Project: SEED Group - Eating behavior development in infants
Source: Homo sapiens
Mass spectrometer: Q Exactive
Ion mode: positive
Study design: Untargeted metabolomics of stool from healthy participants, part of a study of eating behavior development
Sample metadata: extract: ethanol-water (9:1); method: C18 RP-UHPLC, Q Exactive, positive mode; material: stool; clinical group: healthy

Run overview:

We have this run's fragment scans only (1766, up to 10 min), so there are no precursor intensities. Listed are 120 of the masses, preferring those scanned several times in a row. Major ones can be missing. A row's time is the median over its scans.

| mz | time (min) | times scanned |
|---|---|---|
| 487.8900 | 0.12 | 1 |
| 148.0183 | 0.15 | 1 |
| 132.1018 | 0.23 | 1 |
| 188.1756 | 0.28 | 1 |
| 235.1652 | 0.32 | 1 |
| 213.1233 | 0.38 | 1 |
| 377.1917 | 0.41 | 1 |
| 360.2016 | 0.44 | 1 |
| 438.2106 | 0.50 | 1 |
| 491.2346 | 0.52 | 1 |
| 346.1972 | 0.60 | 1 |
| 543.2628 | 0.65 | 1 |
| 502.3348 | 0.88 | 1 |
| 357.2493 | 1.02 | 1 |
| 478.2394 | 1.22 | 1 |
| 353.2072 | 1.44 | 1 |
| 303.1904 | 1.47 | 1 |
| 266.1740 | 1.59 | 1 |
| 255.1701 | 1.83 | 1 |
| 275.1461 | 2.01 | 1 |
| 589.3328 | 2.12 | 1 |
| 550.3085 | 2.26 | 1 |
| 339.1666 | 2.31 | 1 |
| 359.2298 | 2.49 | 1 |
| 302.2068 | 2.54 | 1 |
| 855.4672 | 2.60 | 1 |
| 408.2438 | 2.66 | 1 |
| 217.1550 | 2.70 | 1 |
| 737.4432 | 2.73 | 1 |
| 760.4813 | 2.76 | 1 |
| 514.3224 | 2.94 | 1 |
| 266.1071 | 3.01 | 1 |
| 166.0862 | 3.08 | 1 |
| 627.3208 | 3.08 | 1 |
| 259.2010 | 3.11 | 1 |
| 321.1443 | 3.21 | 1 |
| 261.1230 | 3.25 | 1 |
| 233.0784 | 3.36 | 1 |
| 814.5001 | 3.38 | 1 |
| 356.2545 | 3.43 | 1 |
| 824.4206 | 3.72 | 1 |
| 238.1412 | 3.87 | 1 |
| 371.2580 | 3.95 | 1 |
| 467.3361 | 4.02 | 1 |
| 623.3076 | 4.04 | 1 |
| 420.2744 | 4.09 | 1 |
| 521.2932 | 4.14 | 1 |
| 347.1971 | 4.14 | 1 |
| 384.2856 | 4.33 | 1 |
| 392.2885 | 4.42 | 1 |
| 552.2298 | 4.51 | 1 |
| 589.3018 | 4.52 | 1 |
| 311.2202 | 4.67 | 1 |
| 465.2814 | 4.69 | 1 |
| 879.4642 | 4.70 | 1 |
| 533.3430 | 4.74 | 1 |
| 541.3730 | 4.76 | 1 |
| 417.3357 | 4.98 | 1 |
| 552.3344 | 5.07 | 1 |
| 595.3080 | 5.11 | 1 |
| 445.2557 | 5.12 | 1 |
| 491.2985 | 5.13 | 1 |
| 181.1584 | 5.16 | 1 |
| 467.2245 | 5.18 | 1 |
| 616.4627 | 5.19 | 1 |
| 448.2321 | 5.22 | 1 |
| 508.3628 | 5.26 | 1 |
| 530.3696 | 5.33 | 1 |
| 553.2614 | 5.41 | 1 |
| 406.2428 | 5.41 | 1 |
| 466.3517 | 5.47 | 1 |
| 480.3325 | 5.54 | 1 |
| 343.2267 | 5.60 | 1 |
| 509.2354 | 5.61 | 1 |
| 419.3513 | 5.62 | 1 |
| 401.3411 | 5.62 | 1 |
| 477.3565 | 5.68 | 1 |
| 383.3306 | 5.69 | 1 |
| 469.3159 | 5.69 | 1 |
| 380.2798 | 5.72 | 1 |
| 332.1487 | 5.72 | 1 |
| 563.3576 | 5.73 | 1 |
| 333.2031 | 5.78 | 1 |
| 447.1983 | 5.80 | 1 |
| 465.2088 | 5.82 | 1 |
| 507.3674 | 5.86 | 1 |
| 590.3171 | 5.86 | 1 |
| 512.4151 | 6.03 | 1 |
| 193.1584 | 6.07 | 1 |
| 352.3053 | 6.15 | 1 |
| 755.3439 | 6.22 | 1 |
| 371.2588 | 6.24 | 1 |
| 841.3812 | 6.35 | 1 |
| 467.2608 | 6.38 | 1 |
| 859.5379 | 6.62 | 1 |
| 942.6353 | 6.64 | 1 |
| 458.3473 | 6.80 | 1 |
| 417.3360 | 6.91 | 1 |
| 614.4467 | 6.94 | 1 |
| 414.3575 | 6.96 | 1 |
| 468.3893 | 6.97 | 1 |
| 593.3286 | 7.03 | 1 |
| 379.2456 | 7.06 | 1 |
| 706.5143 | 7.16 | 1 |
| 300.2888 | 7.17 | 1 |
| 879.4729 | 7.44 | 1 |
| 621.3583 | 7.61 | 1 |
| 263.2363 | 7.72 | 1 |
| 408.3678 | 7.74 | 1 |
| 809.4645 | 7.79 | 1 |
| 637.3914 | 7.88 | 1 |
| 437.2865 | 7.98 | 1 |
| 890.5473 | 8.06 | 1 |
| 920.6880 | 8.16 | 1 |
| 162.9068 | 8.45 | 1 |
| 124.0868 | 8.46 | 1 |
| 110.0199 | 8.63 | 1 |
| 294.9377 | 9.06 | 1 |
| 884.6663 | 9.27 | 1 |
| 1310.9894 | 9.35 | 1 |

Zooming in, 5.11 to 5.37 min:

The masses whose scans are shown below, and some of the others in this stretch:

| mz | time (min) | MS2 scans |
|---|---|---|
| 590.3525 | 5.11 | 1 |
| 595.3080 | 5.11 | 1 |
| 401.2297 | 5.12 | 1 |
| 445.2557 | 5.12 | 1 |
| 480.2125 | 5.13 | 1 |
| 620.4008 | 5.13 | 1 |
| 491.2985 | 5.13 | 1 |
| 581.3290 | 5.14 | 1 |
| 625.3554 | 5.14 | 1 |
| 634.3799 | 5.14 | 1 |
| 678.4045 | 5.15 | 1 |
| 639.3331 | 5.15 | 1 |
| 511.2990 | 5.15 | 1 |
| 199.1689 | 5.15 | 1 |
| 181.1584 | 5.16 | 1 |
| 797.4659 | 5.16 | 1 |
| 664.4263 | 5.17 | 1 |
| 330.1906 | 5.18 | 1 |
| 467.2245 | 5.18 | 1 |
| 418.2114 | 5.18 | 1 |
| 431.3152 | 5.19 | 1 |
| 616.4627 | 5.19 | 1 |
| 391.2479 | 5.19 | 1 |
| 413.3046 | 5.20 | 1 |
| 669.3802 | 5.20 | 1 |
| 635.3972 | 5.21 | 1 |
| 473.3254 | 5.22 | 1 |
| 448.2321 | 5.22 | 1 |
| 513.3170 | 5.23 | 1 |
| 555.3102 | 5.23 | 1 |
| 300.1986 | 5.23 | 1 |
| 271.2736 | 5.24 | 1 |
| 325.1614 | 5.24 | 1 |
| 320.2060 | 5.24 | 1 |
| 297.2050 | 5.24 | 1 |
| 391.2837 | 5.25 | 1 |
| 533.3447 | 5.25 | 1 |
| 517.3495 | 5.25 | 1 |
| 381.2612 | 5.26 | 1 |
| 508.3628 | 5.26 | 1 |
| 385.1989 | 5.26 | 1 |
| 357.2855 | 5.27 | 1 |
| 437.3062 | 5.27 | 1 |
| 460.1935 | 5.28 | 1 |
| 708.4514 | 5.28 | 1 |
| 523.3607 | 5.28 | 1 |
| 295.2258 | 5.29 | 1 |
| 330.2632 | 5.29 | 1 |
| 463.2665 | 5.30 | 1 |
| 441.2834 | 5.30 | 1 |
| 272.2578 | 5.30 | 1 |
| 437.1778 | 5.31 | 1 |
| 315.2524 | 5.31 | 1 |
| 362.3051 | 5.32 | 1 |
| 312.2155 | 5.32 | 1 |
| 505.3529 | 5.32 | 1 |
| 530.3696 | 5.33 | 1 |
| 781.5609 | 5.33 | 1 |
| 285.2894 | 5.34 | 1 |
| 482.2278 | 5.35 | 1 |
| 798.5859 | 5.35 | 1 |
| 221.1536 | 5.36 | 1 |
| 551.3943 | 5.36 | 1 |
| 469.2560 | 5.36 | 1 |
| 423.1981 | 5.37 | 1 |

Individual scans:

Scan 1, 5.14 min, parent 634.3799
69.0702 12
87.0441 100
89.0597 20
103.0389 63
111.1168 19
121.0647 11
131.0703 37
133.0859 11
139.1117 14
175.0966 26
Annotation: Likely formula C31H52O12 ([M+NH4]+, ion C31H56NO12+).

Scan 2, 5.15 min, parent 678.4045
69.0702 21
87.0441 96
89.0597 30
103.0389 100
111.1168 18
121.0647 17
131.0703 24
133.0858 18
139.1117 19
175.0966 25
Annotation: Likely formula C33H56O13 ([M+NH4]+, ion C33H60NO13+).

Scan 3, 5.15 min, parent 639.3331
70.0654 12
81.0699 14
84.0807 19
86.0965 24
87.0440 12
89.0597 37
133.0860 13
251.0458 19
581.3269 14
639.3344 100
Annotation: Comes out with scan 1, and together they fit one molecule, C31H52O12, as [M+NH4]+ there and [M+Na]+ here. From this scan alone: Fragments with one fitting formula: 133.0860 C6H13O3+, 89.0597 C4H9O2+, 86.0965 C5H12N+, 84.0807 C5H10N+, 81.0699 C6H9+. Often a marker: 133.0860 (polyethylene glycol unit), 89.0597 (polyethylene glycol unit), 86.0965 (leucine or isoleucine immonium); isomers are possible. Ranked ion formulas (unconfirmed): C28H51N2O14+ 0.21. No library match.

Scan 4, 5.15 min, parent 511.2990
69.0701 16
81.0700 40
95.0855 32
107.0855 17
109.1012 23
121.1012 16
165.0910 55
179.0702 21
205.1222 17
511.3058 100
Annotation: Fragments with one fitting formula: 121.1012 C9H13+, 109.1012 C8H13+, 107.0855 C8H11+, 95.0855 C7H11+, 81.0700 C6H9+. Ranked ion formulas (unconfirmed): C30H43N2O3S+ 0.23. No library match.

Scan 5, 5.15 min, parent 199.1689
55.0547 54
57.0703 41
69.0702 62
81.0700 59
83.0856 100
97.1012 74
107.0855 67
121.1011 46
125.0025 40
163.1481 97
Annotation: The ion is C12H23O2+.
Candidates, with the chance of each:
  5-Dodecanolide, CCCCCCCC1CCCC(=O)O1 as [M+H]+, p=0.09
  3-hydroxylauric acid, CCCCCCCCCC(O)CC(=O)O as [M+H-H2O]+, p=0.06
  12-Hydroxy lauric acid, O=C(O)CCCCCCCCCCCO as [M+H-H2O]+, p=0.04
  none of these, p=0.81

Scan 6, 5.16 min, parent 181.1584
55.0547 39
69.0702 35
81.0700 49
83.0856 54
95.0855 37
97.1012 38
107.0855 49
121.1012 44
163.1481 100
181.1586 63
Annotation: The ion is C12H21O+.

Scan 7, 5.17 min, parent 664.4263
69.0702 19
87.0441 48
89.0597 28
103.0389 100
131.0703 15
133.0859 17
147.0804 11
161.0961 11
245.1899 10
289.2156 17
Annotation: Likely formula C33H58O12 ([M+NH4]+, ion C33H62NO12+). Class: Benzene and substituted derivatives.

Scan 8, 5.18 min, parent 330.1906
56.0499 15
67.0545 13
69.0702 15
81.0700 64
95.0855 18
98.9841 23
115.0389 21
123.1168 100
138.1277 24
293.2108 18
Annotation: Likely formula C16H27NO6 ([M+H]+, ion C16H28NO6+). Class: Fatty Acyls.

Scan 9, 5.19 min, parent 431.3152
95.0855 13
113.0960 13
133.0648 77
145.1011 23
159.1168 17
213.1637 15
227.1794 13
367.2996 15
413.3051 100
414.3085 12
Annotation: The ion is C27H43O4+. Class: Steroids and steroid derivatives.

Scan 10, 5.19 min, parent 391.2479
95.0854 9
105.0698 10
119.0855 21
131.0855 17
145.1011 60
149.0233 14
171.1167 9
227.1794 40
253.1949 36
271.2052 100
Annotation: Likely formula C23H34O5 ([M+H]+, ion C23H35O5+). Class: Steroids and steroid derivatives.

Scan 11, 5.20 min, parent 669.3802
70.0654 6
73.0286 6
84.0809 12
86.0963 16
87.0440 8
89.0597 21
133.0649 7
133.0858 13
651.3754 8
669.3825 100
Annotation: Elutes with scan 7, and together they fit one molecule, C33H58O12, as [M+NH4]+ there and [M+Na]+ here. From this scan alone: Fragments with one fitting formula: 89.0597 C4H9O2+, 87.0440 C4H7O2+, 86.0963 C5H12N+, 84.0809 C5H10N+, 70.0654 C4H8N+. Often a marker: 89.0597 (polyethylene glycol unit), 86.0963 (leucine or isoleucine immonium), 84.0809 (lysine or pipecolate immonium); isomers are possible. No formula scored well. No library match.

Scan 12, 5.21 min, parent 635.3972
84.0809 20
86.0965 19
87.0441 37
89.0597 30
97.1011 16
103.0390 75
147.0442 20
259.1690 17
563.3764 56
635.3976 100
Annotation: Fragments with one fitting formula: 103.0390 C4H7O3+, 89.0597 C4H9O2+, 87.0441 C4H7O2+, 86.0965 C5H12N+, 84.0809 C5H10N+. Often a marker: 89.0597 (polyethylene glycol unit), 86.0965 (leucine or isoleucine immonium), 84.0809 (lysine or pipecolate immonium); isomers are possible. No formula scored well. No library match.

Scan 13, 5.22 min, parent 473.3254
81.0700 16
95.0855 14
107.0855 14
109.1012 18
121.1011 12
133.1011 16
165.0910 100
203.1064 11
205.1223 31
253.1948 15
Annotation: The ion is C29H45O5+. Class: Prenol lipids.
Candidates for C29H44O5 [M+H]+, with the chance of each:
  COc1cc(C)c(OC)c(CC=C(C)CC(O)C=C(C)CCCC(C)C(=O)CC2OC2(C)C)c1, p=0.05
  COc1cc(C)c(OC)c(CC=C(C)CC(=O)C=C(C)CCCC(C)C(=O)CCC(C)(C)O)c1, p=0.04
  COc1cc(C)c(OC)c(CC=C(C)CC(O)C=C(C)CCC=C(C)C2CC(O)C(C)(C)O2)c1, p=0.04
  COc1cc(C)c(OC)c(CC=C(C)CC(=O)CC2(C)CCCC2(C)C(=O)CCC(C)(C)O)c1, p=0.03
  COc1cc(C)c(OC)c(CC=C(C)CC(=O)C=C(C)CCC=C(C)CCC(O)C(C)(C)O)c1, p=0.03
  none of these, p=0.81

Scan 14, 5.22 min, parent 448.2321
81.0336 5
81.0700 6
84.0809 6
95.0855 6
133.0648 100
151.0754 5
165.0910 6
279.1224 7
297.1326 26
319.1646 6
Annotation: Likely formula C24H30O7 ([M+NH4]+, ion C24H34NO7+).

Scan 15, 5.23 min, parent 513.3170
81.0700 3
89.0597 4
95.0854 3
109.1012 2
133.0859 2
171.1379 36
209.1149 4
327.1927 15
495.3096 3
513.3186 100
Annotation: Ion formula probably C29H46NaO6+.
Candidates for C29H46O6 [M+Na]+, with the chance of each:
  C=C(C)C(CC(O)C(C)(O)C1CCC2C3=CC(=O)C4CC(O)C(O)CC4(C)C3CCC21C)C(C)O, p=0.19
  none of these, p=0.81

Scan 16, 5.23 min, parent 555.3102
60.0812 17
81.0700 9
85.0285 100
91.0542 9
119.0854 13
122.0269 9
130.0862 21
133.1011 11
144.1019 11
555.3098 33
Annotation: Fragments with one fitting formula: 144.1019 C7H14NO2+, 130.0862 C6H12NO2+, 119.0854 C9H11+, 85.0285 C4H5O2+, 60.0812 C3H10N+. Often a marker: 85.0285 (the acylcarnitine marker); isomers are possible. Ranked ion formulas (unconfirmed): C28H47N2O7S+ 0.15. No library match.

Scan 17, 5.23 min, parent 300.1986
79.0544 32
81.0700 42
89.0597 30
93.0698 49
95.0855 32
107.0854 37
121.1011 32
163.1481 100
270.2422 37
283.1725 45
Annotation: The ion is C16H30NO2S+.

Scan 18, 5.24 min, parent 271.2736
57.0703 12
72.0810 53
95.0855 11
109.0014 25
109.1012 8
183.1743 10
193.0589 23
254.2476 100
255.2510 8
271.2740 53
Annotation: Likely formula C16H34N2O ([M+H]+, ion C16H35N2O+).

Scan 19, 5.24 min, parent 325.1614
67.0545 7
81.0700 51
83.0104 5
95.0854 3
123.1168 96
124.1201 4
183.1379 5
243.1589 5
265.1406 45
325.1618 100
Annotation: Likely formula C15H26O6 ([M+Na]+, ion C15H26NaO6+). Class: Carboxylic acids and derivatives.
Candidates for C15H26O6 [M+Na]+, with the chance of each:
  (3,6-diacetyloxy-2,4-dimethylheptyl) acetate, CC(=O)OCC(C)C(OC(C)=O)C(C)CC(C)OC(C)=O, p=0.05
  [(3R,4S,6R)-4,6-diacetyloxy-7-methyloctan-3-yl] acetate, CCC(OC(C)=O)C(CC(OC(C)=O)C(C)C)OC(C)=O, p=0.04
  CCCCCC(OC(C)=O)C(CCOC(C)=O)OC(C)=O (in silico), p=0.03
  none of these, p=0.88

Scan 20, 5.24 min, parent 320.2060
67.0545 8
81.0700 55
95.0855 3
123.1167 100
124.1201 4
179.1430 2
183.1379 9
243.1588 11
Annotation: Appears at about the same time as scan 19, and together they fit one molecule, C15H26O6, as [M+Na]+ there and [M+NH4]+ here. So this ion is probably C15H30NO6+.

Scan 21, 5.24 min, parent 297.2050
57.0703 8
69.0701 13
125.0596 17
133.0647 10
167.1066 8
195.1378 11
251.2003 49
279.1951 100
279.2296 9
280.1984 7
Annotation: The ion is C17H29O4+.

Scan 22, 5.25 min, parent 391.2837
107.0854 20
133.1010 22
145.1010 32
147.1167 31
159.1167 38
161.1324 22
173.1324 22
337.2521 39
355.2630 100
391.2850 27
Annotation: Likely formula C24H38O4 ([M+H]+, ion C24H39O4+). Class: Steroids and steroid derivatives.
Candidates for C24H38O4 [M+H]+, with the chance of each:
  3beta,6beta-Dihydroxychol-4-en-24-oic Acid, CC(CCC(=O)O)C1CCC2C3CC(O)C4=CC(O)CCC4(C)C3CCC12C, p=0.06
  3beta,7beta-Dihydroxychol-5-en-24-oic Acid, CC(CCC(=O)O)C1CCC2C3C(O)C=C4CC(O)CCC4(C)C3CCC12C, p=0.06
  none of these, p=0.88

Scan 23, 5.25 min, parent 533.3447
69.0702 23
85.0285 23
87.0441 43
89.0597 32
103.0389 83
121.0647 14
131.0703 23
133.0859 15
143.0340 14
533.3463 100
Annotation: Ion formula probably C29H50NaO7+. Another ion of the same compound would help confirm this.

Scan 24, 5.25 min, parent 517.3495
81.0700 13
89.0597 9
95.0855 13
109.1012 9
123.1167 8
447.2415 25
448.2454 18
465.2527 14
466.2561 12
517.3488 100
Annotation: Fragments with one fitting formula: 123.1167 C9H15+, 109.1012 C8H13+, 95.0855 C7H11+, 89.0597 C4H9O2+, 81.0700 C6H9+. Often a marker: 89.0597 (polyethylene glycol unit); isomers are possible. No formula scored well. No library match.

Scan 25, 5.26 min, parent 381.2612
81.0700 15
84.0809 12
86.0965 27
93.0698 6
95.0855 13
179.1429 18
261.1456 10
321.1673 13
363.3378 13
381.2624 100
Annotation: Fragments with one fitting formula: 95.0855 C7H11+, 93.0698 C7H9+, 86.0965 C5H12N+, 84.0809 C5H10N+, 81.0700 C6H9+. Often a marker: 86.0965 (leucine or isoleucine immonium), 84.0809 (lysine or pipecolate immonium); isomers are possible. No formula scored well. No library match.

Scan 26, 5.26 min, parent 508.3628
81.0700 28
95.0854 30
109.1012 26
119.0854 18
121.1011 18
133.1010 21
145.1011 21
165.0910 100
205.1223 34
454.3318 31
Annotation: The ion is C29H50NO6+.

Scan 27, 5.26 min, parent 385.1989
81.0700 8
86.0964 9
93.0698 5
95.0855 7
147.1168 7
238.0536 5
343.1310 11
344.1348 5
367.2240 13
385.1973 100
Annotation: Fragments with one fitting formula: 147.1168 C11H15+, 95.0855 C7H11+, 93.0698 C7H9+, 86.0964 C5H12N+, 81.0700 C6H9+. Often a marker: 86.0964 (leucine or isoleucine immonium); isomers are possible. No formula scored well. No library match.

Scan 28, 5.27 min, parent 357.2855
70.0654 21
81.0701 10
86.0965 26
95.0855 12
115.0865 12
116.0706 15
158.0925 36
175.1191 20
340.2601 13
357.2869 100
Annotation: Tentative: Arg-C12:0 (C18H36N4O3, [M+H]+), CCCCCCCCCCCC(=O)NC(CCCNC(=N)N)C(=O)O, or a close isomer. Chain, branch and double-bond positions are not determined.

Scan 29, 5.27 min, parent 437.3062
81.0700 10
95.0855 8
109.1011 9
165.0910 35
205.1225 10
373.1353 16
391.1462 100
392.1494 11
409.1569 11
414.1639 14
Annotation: Fragments with one fitting formula: 109.1011 C8H13+, 95.0855 C7H11+, 81.0700 C6H9+. No formula scored well. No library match.

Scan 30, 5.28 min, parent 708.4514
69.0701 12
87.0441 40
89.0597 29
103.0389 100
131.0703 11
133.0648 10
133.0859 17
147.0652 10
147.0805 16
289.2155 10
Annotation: Fragments with one fitting formula: 133.0859 C6H13O3+, 103.0389 C4H7O3+, 89.0597 C4H9O2+, 87.0441 C4H7O2+, 69.0701 C5H9+. Often a marker: 133.0859 (polyethylene glycol unit), 89.0597 (polyethylene glycol unit); isomers are possible. Ranked ion formulas (unconfirmed): C35H66NO13+ 0.59. Top candidate: [M+NH4]+ of C35H62O13. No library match.

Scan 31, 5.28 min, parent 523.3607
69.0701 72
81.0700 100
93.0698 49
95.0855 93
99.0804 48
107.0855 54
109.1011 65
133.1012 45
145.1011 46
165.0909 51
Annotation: Fragments with one fitting formula: 109.1011 C8H13+, 107.0855 C8H11+, 95.0855 C7H11+, 81.0700 C6H9+, 69.0701 C5H9+. No formula scored well. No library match.

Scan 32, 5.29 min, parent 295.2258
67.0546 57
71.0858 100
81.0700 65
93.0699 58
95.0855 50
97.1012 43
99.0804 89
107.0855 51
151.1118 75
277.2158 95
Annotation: The ion is C18H31O3+.

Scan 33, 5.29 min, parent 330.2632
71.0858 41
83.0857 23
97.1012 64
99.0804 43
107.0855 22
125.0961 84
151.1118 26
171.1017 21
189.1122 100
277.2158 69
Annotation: The ion is C18H36NO4+. Class: Fatty Acyls.

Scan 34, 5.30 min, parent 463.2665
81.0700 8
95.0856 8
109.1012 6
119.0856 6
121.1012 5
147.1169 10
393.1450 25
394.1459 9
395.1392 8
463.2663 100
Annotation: Fragments with one fitting formula: 147.1169 C11H15+, 119.0856 C9H11+, 109.1012 C8H13+, 95.0856 C7H11+, 81.0700 C6H9+. No formula scored well. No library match.

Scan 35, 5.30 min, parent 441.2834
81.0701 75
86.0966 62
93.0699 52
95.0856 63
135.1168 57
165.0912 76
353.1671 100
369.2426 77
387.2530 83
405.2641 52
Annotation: Neutral losses: 2 H2O to 405.2641, 3 H2O to 387.2530. Fragments with one fitting formula: 135.1168 C10H15+, 95.0856 C7H11+, 93.0699 C7H9+, 86.0966 C5H12N+, 81.0701 C6H9+. Often a marker: 86.0966 (leucine or isoleucine immonium); isomers are possible. No formula scored well. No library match.

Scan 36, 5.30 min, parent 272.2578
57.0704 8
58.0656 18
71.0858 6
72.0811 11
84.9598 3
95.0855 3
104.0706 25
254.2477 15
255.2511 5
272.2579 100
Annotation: Neutral losses: H2O to 254.2477. Likely 2-(Dodecyldimethylammonio)acetate, CCCCCCCCCCCC[N+](C)(C)CC(=O)[O-] or a close isomer (C16H33NO2, [M+H]+). Class: Carboxylic acids and derivatives.

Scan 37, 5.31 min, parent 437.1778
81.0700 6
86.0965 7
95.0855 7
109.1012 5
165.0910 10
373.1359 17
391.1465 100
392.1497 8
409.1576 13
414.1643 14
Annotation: Fragments with one fitting formula: 109.1012 C8H13+, 95.0855 C7H11+, 86.0965 C5H12N+, 81.0700 C6H9+. No formula scored well. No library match.

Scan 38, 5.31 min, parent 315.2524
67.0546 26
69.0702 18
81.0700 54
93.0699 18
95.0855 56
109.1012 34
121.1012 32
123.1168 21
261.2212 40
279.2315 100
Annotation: Likely formula C18H34O4 ([M+H]+, ion C18H35O4+).
Candidates for C18H34O4 [M+H]+, with the chance of each:
  18-hydroxy-(9,10)-epoxy-octadecanoate, O=C(O)CCCCCCCC1OC1CCCCCCCCO, p=0.10
  none of these, p=0.90

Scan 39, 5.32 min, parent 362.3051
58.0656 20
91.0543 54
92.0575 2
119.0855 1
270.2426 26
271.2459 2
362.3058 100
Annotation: The ion is C23H40NO2+. Class: Benzene and substituted derivatives.

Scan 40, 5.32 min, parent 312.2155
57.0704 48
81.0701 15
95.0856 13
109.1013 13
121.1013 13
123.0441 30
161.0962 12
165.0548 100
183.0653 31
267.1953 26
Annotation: Neutral losses: CH3NO to 267.1953. Ion formula probably C15H31NNaO4+. Another ion of the same compound would help confirm this.

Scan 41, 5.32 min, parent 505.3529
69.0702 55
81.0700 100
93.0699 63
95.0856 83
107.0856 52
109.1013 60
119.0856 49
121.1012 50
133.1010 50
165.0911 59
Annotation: Fragments with one fitting formula: 109.1013 C8H13+, 95.0856 C7H11+, 93.0699 C7H9+, 81.0700 C6H9+, 69.0702 C5H9+. No formula scored well. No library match.

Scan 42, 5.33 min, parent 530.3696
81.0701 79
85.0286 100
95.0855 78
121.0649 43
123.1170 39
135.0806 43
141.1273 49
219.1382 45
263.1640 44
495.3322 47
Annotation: Neutral losses: H2O + NH3 to 495.3322. Fragments with one fitting formula: 141.1273 C9H17O+, 135.0806 C9H11O+, 95.0855 C7H11+, 85.0286 C4H5O2+, 81.0701 C6H9+. Ranked ion formulas (unconfirmed): C28H52NO8+ 0.42. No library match.

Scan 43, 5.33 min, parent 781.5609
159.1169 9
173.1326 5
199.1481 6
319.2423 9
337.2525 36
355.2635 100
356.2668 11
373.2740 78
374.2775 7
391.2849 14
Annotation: The ion is C48H77O8+. Class: Steroids and steroid derivatives.

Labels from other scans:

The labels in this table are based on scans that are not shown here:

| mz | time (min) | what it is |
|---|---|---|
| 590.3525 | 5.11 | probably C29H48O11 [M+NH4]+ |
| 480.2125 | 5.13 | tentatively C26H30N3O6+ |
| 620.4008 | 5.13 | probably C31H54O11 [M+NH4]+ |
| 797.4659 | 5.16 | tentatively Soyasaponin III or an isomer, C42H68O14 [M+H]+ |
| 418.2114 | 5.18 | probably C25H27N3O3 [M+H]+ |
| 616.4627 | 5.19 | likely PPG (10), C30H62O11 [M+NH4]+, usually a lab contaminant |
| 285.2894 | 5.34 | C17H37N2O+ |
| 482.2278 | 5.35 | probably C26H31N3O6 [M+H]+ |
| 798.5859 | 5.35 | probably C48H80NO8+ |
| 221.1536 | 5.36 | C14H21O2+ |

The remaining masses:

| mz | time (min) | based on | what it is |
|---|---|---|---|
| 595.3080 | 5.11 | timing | probably [M+Na]+ of the molecule that gives 590.3525 (C29H48O11) |
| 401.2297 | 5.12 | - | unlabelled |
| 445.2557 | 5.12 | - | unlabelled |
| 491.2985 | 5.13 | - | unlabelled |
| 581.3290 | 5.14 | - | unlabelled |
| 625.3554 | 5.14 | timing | probably [M+Na]+ of the molecule that gives 620.4008 (C31H54O11) |
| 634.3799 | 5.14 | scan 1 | probably C31H52O12 [M+NH4]+ |
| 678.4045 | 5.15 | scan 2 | probably C33H56O13 [M+NH4]+ |
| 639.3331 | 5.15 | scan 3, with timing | probably [M+Na]+ of the molecule that gives 634.3799 (C31H52O12) |
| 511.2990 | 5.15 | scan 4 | unlabelled |
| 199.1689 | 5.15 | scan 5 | C12H23O2+ |
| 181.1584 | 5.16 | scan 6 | C12H21O+ |
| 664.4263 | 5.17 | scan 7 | probably C33H58O12 [M+NH4]+ |
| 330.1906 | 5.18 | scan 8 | probably C16H27NO6 [M+H]+ |
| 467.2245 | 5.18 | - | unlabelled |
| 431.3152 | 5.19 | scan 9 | C27H43O4+ |
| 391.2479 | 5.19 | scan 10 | probably C23H34O5 [M+H]+ |
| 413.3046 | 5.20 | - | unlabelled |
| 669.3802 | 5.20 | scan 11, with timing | probably [M+Na]+ of the molecule that gives 664.4263 (C33H58O12) |
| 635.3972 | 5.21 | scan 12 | unlabelled |
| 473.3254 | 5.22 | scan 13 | C29H45O5+ |
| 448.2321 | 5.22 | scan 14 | probably C24H30O7 [M+NH4]+ |
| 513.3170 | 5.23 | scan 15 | tentatively C29H46NaO6+ |
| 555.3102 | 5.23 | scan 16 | unlabelled |
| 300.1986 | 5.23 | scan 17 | C16H30NO2S+ |
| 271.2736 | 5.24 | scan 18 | probably C16H34N2O [M+H]+ |
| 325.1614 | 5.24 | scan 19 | probably C15H26O6 [M+Na]+ |
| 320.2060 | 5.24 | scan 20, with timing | probably [M+NH4]+ of the molecule that gives 325.1614 (C15H26O6) |
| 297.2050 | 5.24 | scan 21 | C17H29O4+ |
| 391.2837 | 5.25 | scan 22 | probably C24H38O4 [M+H]+ |
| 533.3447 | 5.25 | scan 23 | tentatively C29H50NaO7+ |
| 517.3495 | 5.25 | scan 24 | unlabelled |
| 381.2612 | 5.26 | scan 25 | unlabelled |
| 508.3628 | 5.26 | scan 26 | C29H50NO6+ |
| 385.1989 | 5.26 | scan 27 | unlabelled |
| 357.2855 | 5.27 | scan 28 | tentatively Arg-C12:0 or an isomer, C18H36N4O3 [M+H]+ |
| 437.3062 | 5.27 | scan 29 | unlabelled |
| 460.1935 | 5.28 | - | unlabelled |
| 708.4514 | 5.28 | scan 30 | unlabelled |
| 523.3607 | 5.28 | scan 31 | unlabelled |
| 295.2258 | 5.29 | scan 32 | C18H31O3+ |
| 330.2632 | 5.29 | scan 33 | C18H36NO4+ |
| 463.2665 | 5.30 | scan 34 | unlabelled |
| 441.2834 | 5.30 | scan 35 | unlabelled |
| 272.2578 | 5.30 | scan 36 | likely 2-(Dodecyldimethylammonio)acetate or an isomer, C16H33NO2 [M+H]+, usually a lab contaminant |
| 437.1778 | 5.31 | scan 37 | unlabelled |
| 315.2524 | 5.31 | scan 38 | probably C18H34O4 [M+H]+ |
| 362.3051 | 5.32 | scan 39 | C23H40NO2+ |
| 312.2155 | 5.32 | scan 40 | tentatively C15H31NNaO4+ |
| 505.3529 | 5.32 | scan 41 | unlabelled |
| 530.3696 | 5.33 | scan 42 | unlabelled |
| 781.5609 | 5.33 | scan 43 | C48H77O8+ |
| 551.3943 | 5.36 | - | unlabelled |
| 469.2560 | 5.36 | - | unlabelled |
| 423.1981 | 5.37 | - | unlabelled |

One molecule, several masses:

- At 5.11 min, 2 masses probably come from one molecule, C29H48O11: 590.3525 [M+NH4]+ and 595.3080 [M+Na]+.
- At 5.13 min, 2 masses probably come from one molecule, C31H54O11: 620.4008 [M+NH4]+ and 625.3554 [M+Na]+.
- At 5.14 min, 2 masses probably come from one molecule, C31H52O12: 634.3799 [M+NH4]+ and 639.3331 [M+Na]+.
- At 5.17 min, 2 masses probably come from one molecule, C33H58O12: 664.4263 [M+NH4]+ and 669.3802 [M+Na]+.
- At 5.24 min, 2 masses probably come from one molecule, C15H26O6: 325.1614 [M+Na]+ and 320.2060 [M+NH4]+.